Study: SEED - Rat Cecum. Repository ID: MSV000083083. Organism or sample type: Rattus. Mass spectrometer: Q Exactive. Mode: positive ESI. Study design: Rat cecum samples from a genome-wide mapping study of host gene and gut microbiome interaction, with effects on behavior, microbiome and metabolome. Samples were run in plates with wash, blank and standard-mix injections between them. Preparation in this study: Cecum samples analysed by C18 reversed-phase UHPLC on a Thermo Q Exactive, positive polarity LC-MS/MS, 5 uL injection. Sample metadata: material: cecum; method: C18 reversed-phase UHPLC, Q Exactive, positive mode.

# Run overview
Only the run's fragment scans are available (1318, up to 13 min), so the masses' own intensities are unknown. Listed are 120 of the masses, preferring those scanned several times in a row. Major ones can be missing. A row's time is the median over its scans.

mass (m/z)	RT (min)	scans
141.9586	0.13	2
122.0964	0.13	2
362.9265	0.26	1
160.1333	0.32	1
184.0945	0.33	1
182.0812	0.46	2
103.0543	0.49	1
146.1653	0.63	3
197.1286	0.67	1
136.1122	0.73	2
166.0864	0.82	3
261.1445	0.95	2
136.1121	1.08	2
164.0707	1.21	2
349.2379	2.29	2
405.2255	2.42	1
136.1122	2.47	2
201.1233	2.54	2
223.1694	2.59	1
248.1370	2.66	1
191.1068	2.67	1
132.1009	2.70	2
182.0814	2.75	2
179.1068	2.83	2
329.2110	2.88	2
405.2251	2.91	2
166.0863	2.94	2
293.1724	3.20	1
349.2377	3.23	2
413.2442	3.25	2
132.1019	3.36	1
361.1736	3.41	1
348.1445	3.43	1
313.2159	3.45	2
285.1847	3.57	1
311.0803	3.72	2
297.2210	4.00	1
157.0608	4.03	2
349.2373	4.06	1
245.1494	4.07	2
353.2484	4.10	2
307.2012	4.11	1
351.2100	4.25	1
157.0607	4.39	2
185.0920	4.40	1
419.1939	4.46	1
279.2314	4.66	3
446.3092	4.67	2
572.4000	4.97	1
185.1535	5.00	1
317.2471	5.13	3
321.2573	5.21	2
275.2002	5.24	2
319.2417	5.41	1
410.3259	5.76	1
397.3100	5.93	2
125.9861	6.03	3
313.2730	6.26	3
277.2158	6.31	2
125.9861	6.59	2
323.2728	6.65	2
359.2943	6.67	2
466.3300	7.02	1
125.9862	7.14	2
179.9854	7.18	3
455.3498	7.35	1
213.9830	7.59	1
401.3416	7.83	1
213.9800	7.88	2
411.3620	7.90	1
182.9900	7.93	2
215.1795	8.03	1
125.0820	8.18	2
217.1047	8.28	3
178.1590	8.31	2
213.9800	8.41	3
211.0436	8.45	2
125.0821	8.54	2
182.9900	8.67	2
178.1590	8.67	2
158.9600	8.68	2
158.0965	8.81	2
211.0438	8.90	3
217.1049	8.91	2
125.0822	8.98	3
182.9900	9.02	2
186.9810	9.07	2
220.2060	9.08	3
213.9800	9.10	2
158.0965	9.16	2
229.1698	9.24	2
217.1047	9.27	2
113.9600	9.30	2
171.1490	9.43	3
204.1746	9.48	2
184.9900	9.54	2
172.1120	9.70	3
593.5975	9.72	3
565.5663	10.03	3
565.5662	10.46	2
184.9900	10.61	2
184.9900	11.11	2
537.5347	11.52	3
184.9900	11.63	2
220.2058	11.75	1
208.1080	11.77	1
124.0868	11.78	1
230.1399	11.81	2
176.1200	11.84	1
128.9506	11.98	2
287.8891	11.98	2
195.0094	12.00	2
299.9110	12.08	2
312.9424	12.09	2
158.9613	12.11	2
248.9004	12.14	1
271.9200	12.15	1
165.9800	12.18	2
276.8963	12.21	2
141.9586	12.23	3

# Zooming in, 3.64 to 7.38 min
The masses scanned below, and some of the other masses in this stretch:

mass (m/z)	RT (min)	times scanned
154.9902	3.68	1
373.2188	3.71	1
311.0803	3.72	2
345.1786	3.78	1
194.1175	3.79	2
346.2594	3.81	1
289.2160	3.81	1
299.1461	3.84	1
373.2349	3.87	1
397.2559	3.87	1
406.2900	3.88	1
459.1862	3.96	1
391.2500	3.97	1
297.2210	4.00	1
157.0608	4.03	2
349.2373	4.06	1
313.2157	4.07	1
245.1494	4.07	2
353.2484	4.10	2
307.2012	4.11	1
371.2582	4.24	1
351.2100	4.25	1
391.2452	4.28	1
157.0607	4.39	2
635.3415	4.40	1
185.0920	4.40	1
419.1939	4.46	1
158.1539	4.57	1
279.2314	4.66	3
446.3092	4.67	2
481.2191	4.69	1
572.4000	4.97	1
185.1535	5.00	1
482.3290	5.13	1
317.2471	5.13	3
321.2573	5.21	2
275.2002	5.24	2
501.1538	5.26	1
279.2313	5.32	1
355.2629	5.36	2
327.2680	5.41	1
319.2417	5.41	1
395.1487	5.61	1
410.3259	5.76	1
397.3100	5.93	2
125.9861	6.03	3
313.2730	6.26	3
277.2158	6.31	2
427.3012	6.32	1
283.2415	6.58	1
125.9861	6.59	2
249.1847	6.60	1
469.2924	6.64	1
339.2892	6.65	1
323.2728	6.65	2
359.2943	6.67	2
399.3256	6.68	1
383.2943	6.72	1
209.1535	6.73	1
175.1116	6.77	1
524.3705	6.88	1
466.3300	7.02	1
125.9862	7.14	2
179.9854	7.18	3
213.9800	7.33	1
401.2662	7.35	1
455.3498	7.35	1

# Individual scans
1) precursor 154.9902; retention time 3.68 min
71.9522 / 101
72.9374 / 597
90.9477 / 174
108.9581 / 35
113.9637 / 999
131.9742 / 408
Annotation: Reads as inorganic or metal-containing ion.

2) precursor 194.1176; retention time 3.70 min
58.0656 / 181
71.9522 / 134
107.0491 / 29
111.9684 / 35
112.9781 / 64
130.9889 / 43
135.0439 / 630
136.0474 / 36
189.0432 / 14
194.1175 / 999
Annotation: Ion C11H16NO2+, likely [M]+ of C11H16NO2; structure open.
Peak formulas, by exact mass: 58.0656 C3H8N+ (C8H8O2 lost); 107.0491 C7H7O+ (C4H9NO lost); 135.0439 C8H7O2+ (C3H9N lost); 194.1175 C11H16NO2+ precursor
Possible structures for C11H16NO2 [M]+ (probability): (4-carboxyphenyl)methyl-trimethylazanium, C[N+](C)(C)Cc1ccc(C(=O)O)cc1, p=0.48; (3-carboxyphenyl)methyl-trimethylazanium, C[N+](C)(C)Cc1cccc(C(=O)O)c1, p=0.03; other, p=0.49

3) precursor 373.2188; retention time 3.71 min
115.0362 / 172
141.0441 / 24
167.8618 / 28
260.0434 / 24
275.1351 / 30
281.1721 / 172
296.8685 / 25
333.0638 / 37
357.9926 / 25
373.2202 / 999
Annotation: Fragments with one fitting formula: 141.0441 C9H5N2+. Formula candidates: C15H29N6O5+, score 0.11.

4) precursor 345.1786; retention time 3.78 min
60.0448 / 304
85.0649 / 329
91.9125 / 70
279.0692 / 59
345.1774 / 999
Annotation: Best ion formula, uncertain: C17H26N2NaO4+. Another ion of the same compound would help confirm this.
Peak formulas, by exact mass: 60.0448 C2H6NO+; 85.0649 C5H9O+; 345.1774 C17H26N2NaO4+ precursor

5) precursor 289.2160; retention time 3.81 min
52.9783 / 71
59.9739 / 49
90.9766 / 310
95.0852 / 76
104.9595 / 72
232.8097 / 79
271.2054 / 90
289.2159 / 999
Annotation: Best ion formula, uncertain: C19H29O2+.

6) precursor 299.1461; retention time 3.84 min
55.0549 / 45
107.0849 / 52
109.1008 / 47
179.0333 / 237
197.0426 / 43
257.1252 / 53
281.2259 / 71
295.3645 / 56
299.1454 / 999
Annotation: Fragments with one fitting formula: 109.1008 C8H13+, 107.0849 C8H11+, 55.0549 C4H7+.

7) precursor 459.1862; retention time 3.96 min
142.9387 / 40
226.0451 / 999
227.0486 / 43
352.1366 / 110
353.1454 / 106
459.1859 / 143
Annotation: Formula candidates: C25H32ClN2O2S+, score 0.09; C22H27N4O7+, score 0.08.

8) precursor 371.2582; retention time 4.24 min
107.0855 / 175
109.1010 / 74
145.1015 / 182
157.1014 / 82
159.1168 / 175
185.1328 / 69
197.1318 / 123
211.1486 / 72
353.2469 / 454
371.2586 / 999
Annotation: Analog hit: cholic acid | CC(CCC(=O)O)C1CCC2C3C(O)CC4CC(O)CCC4(C)C3CC(O)C12C | [M+H-2H2O]+ | delta -2.0157 | -H2. 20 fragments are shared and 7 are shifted. That gives C24H35O3+. The formula is firmer than the structure.
Peak formulas, by exact mass: 107.0855 C8H11+; 109.1010 C8H13+; 145.1015 C11H13+; 157.1014 C12H13+; 159.1168 C12H15+; 185.1328 C14H17+ (C10H18O3 lost); 197.1318 C15H17+ (C9H18O3 lost); 211.1486 C16H19+ (C8H16O3 lost); 353.2469 C24H33O2+ (H2O lost); 371.2586 C24H35O3+ precursor

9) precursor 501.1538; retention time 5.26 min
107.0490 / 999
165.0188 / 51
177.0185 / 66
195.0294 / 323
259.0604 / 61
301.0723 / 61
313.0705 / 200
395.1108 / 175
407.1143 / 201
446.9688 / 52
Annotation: Ion C29H25O8+, likely [M+H]+ of C29H24O8; structure open. Likely class: Diarylheptanoids.
Peak formulas, by exact mass: 107.0490 C7H7O+; 165.0188 C8H5O4+; 177.0185 C9H5O4+; 195.0294 C9H7O5+; 259.0604 C14H11O5+; 313.0705 C17H13O6+ (C12H12O2 lost); 395.1108 C22H19O7+ (C7H6O lost); 407.1143 C23H19O7+ (C6H6O lost)
Possible structures for C29H24O8 [M+H]+ (probability): gericudranin D, O=C1c2c(O)c(Cc3ccc(O)cc3)c(O)c(Cc3ccc(O)cc3)c2OC(c2ccc(O)cc2)C1O, p=0.13; other, p=0.87

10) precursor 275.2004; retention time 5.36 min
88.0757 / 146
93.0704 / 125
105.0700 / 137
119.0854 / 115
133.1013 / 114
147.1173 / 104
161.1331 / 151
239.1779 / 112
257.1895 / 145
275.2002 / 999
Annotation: The ion is C18H27O2+.
Peak formulas, by exact mass: 93.0704 C7H9+ (C11H18O2 lost); 105.0700 C8H9+ (C10H18O2 lost); 119.0854 C9H11+ (C9H16O2 lost); 133.1013 C10H13+ (C8H14O2 lost); 147.1173 C11H15+ (C7H12O2 lost); 161.1331 C12H17+ (C6H10O2 lost); 257.1895 C18H25O+ (H2O lost); 275.2002 C18H27O2+ precursor

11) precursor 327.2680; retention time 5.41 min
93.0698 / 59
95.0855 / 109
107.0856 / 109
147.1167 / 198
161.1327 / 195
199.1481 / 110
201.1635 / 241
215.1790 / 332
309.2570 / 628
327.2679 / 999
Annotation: The ion is C23H35O+. Likely class: Steroids and steroid derivatives.
Peak formulas, by exact mass: 93.0698 C7H9+; 95.0855 C7H11+; 107.0856 C8H11+; 147.1167 C11H15+ (C12H20O lost); 161.1327 C12H17+ (C11H18O lost); 199.1481 C15H19+ (C8H16O lost); 201.1635 C15H21+ (C8H14O lost); 215.1790 C16H23+ (C7H12O lost); 309.2570 C23H33+ (H2O lost); 327.2679 C23H35O+ precursor
Possible structures for C23H34O [M+H]+ (probability): C=C1C=CCC23CCC4C(CCC5CC(O)CCC54C)C2CCC13, p=0.07; C#CC(C)C1CCC2C3CC=C4CC(O)CCC4(C)C3CCC12C, p=0.06; CC1CC(O)CC2CCC3=C4CCC5CCCCC5C4=CCC3C12, p=0.03; other, p=0.84

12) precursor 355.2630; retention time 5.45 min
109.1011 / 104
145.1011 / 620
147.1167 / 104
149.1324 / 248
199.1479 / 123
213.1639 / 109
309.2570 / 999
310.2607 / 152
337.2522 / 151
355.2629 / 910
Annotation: The ion is C24H35O2+. Likely class: Steroids and steroid derivatives.
Peak formulas, by exact mass: 109.1011 C8H13+; 145.1011 C11H13+; 147.1167 C11H15+; 149.1324 C11H17+; 199.1479 C15H19+ (C9H16O2 lost); 213.1639 C16H21+ (C8H14O2 lost); 309.2570 C23H33+ (CH2O2 lost); 337.2522 C24H33O+ (H2O lost); 355.2629 C24H35O2+ precursor

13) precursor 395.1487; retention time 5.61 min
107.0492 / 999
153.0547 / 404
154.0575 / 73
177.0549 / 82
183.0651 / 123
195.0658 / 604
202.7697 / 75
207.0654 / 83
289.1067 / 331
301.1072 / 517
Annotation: The ion is C23H23O6+. Likely class: Diarylheptanoids.
Peak formulas, by exact mass: 107.0492 C7H7O+; 153.0547 C8H9O3+; 177.0549 C10H9O3+; 183.0651 C9H11O4+; 195.0658 C10H11O4+; 207.0654 C11H11O4+ (C12H12O2 lost); 289.1067 C16H17O5+ (C7H6O lost); 301.1072 C17H17O5+ (C6H6O lost)

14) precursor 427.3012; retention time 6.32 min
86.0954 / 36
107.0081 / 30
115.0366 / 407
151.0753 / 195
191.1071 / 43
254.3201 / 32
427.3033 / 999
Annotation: Ion C22H44NaO6+, likely [M+Na]+ of C22H44O6; structure open. A better scan would help confirm this.
Peak formulas, by exact mass: 115.0366 C3H8NaO3+; 151.0753 C9H11O2+; 191.1071 C12H15O2+; 427.3033 C22H44NaO6+ precursor

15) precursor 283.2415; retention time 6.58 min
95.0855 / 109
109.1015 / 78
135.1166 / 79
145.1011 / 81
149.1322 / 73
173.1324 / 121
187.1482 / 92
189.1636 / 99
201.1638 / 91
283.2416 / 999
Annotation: The ion is C21H31+.
Peak formulas, by exact mass: 95.0855 C7H11+ (C14H20 lost); 109.1015 C8H13+ (C13H18 lost); 135.1166 C10H15+ (C11H16 lost); 145.1011 C11H13+ (C10H18 lost); 149.1322 C11H17+ (C10H14 lost); 173.1324 C13H17+ (C8H14 lost); 187.1482 C14H19+ (C7H12 lost); 189.1636 C14H21+ (C7H10 lost); 201.1638 C15H21+ (C6H10 lost); 283.2416 C21H31+ precursor
Possible structures for C21H34O2 [M+H-2H2O]+ (probability): C=CC1CCC2C3C(O)CC4CC(O)CCC4(C)C3CCC12C, p=0.16; C=CC1CCC2C3CCC4CC(O)CCC4(C)C3CC(O)C12C, p=0.09; other, p=0.75

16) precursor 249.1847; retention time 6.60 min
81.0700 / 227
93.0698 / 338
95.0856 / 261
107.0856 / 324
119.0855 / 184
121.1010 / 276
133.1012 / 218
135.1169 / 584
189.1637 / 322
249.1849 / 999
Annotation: The ion is C16H25O2+.
Peak formulas, by exact mass: 81.0700 C6H9+ (C10H16O2 lost); 93.0698 C7H9+ (C9H16O2 lost); 95.0856 C7H11+ (C9H14O2 lost); 107.0856 C8H11+ (C8H14O2 lost); 119.0855 C9H11+ (C7H14O2 lost); 121.1010 C9H13+ (C7H12O2 lost); 133.1012 C10H13+ (C6H12O2 lost); 135.1169 C10H15+ (C6H10O2 lost); 189.1637 C14H21+ (C2H4O2 lost); 249.1849 C16H25O2+ precursor

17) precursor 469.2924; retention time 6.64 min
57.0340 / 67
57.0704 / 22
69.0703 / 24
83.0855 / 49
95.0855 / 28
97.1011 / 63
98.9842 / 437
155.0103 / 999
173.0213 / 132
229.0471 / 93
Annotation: [M+H]+ of LPG O-16:1, C22H45O8P.
Peak formulas, by exact mass: 57.0340 C3H5O+; 83.0855 C6H11+; 97.1011 C7H13+; 98.9842 H4O4P+; 155.0103 C3H8O5P+; 173.0213 C3H10O6P+; 229.0471 C6H14O7P+

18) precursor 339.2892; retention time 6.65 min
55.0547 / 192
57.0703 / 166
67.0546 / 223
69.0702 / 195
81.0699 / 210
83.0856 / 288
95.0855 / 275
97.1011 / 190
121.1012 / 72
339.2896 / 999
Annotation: Ion C21H39O3+, likely [M+H-H2O]+ of C21H40O4; structure open. Likely class: Glycerolipids.
Peak formulas, by exact mass: 55.0547 C4H7+; 57.0703 C4H9+; 67.0546 C5H7+; 69.0702 C5H9+; 81.0699 C6H9+; 83.0856 C6H11+; 95.0855 C7H11+; 97.1011 C7H13+; 121.1012 C9H13+; 339.2896 C21H39O3+ precursor

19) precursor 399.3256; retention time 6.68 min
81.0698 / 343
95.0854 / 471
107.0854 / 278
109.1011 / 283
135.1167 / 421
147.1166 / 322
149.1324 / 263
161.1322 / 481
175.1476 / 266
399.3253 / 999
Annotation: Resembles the [M+H-2H2O]+ spectrum of ChenoDeoxyCholic acid (CC(CCC(=O)O)C1CCC2C3C(O)CC4CC(O)CCC4(C)C3CCC12C, m/z 357.2788); the precursor differs by +C3H6. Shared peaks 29, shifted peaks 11. That gives C27H43O2+.
Peak formulas, by exact mass: 81.0698 C6H9+; 95.0854 C7H11+; 107.0854 C8H11+; 109.1011 C8H13+; 135.1167 C10H15+; 147.1166 C11H15+; 149.1324 C11H17+; 161.1322 C12H17+; 175.1476 C13H19+; 399.3253 C27H43O2+ precursor

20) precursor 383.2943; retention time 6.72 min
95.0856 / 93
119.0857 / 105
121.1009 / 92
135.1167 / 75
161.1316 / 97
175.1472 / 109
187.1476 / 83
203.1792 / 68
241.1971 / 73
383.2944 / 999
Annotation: The ion is C26H39O2+. Likely class: Steroids and steroid derivatives.
Peak formulas, by exact mass: 95.0856 C7H11+; 119.0857 C9H11+; 121.1009 C9H13+; 135.1167 C10H15+; 161.1316 C12H17+; 175.1472 C13H19+; 187.1476 C14H19+ (C12H20O2 lost); 203.1792 C15H23+ (C11H16O2 lost); 383.2944 C26H39O2+ precursor
Possible structures (probability): CC=C1C(O)C2C(CCC3(C)C(C(C)CCC(=O)O)CCC23)C2(C)CCC(O)CC12 as [M+H-2H2O]+, p=0.06; C#CC(=O)CCC(C)C1CCC2C3C(O)CC4CC(O)CCC4(C)C3CCC12C as [M+H-H2O]+, p=0.04; CC(=O)OC1CCC2(C)C(CCC3C2CCC2(C)C(C(C)CCC(=O)O)CCC32)C1 as [M+H-2H2O]+, p=0.04; other, p=0.86

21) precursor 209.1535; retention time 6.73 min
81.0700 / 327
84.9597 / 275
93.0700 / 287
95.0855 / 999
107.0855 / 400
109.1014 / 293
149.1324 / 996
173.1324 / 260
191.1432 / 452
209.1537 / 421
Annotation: The ion is C13H21O2+.
Peak formulas, by exact mass: 81.0700 C6H9+ (C7H12O2 lost); 93.0700 C7H9+ (C6H12O2 lost); 95.0855 C7H11+ (C6H10O2 lost); 107.0855 C8H11+ (C5H10O2 lost); 109.1014 C8H13+ (C5H8O2 lost); 149.1324 C11H17+ (C2H4O2 lost); 173.1324 C13H17+ (2 H2O lost); 191.1432 C13H19O+ (H2O lost); 209.1537 C13H21O2+ precursor

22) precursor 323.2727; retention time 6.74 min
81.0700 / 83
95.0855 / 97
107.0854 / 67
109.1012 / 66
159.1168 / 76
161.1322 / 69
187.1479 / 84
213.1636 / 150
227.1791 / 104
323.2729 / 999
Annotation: The ion is C24H35+.
Peak formulas, by exact mass: 81.0700 C6H9+; 95.0855 C7H11+; 107.0854 C8H11+; 109.1012 C8H13+; 159.1168 C12H15+ (C12H20 lost); 161.1322 C12H17+ (C12H18 lost); 187.1479 C14H19+ (C10H16 lost); 213.1636 C16H21+ (C8H14 lost); 227.1791 C17H23+ (C7H12 lost); 323.2729 C24H35+ precursor

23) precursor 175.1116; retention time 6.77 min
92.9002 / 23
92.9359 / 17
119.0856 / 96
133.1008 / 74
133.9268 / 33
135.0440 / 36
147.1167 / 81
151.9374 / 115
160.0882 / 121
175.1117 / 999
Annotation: The ion is C12H15O+.
Peak formulas, by exact mass: 119.0856 C9H11+ (C3H4O lost); 133.1008 C10H13+ (C2H2O lost); 147.1167 C11H15+ (CO lost); 160.0882 C11H12O+•; 175.1117 C12H15O+ precursor

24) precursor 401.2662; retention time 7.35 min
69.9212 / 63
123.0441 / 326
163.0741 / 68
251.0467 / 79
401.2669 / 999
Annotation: Best ion formula, uncertain: C23H38NaO4+.
Peak formulas, by exact mass: 123.0441 C7H7O2+; 401.2669 C23H38NaO4+ precursor

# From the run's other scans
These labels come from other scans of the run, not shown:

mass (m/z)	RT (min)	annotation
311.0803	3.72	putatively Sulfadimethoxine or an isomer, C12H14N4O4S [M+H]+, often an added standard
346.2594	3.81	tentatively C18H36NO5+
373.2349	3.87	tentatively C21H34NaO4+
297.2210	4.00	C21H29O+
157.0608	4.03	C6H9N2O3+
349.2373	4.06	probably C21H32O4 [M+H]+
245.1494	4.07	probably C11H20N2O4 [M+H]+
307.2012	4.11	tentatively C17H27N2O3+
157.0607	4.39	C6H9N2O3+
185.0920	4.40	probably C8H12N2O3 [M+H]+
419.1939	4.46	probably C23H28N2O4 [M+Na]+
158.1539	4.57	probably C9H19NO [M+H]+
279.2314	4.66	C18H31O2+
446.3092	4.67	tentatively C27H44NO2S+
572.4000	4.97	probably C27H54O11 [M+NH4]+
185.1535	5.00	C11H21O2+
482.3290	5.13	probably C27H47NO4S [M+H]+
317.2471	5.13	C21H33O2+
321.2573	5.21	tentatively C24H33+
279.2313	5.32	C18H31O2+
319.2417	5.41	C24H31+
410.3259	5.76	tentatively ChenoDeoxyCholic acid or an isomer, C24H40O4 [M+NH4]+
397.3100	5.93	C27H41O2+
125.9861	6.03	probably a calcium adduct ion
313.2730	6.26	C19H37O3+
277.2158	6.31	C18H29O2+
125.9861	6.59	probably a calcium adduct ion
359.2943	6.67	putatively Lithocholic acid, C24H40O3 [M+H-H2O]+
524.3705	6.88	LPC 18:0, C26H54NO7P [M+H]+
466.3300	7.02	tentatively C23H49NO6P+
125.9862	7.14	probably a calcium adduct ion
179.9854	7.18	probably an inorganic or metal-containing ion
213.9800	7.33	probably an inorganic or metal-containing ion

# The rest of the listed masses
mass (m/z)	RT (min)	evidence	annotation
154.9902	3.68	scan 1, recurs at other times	probably an inorganic or metal-containing ion (perhaps background, or a peak's tail)
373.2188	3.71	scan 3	unknown
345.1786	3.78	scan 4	tentatively C17H26N2NaO4+
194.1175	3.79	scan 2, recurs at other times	probably C11H16NO2 [M]+ (perhaps background, or a peak's tail)
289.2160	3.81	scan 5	tentatively C19H29O2+
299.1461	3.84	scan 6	unknown
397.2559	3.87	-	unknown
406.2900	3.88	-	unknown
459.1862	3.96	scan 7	unknown
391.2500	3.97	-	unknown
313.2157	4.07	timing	probably [M+H-2H2O]+ of the molecule that gives 349.2373 (C21H32O4)
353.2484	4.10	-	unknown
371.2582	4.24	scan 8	C24H35O3+
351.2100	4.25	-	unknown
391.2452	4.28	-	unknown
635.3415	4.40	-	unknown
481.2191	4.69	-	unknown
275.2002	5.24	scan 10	C18H27O2+
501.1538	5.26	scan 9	probably C29H24O8 [M+H]+
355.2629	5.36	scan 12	C24H35O2+
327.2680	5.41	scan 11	C23H35O+
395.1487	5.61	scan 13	C23H23O6+
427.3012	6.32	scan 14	probably C22H44O6 [M+Na]+
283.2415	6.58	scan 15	C21H31+
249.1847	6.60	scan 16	C16H25O2+
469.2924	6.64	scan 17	LPG O-16:1, C22H45O8P [M+H]+
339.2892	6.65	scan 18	probably C21H40O4 [M+H-H2O]+
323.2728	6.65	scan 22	C24H35+
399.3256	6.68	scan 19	C27H43O2+
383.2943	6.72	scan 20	C26H39O2+
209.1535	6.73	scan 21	C13H21O2+
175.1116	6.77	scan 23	C12H15O+
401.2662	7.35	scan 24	tentatively C23H38NaO4+
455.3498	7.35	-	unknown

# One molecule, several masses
- At 4.06 min, 2 masses probably come from one molecule, C21H32O4: 349.2373 [M+H]+ and 313.2157 [M+H-2H2O]+.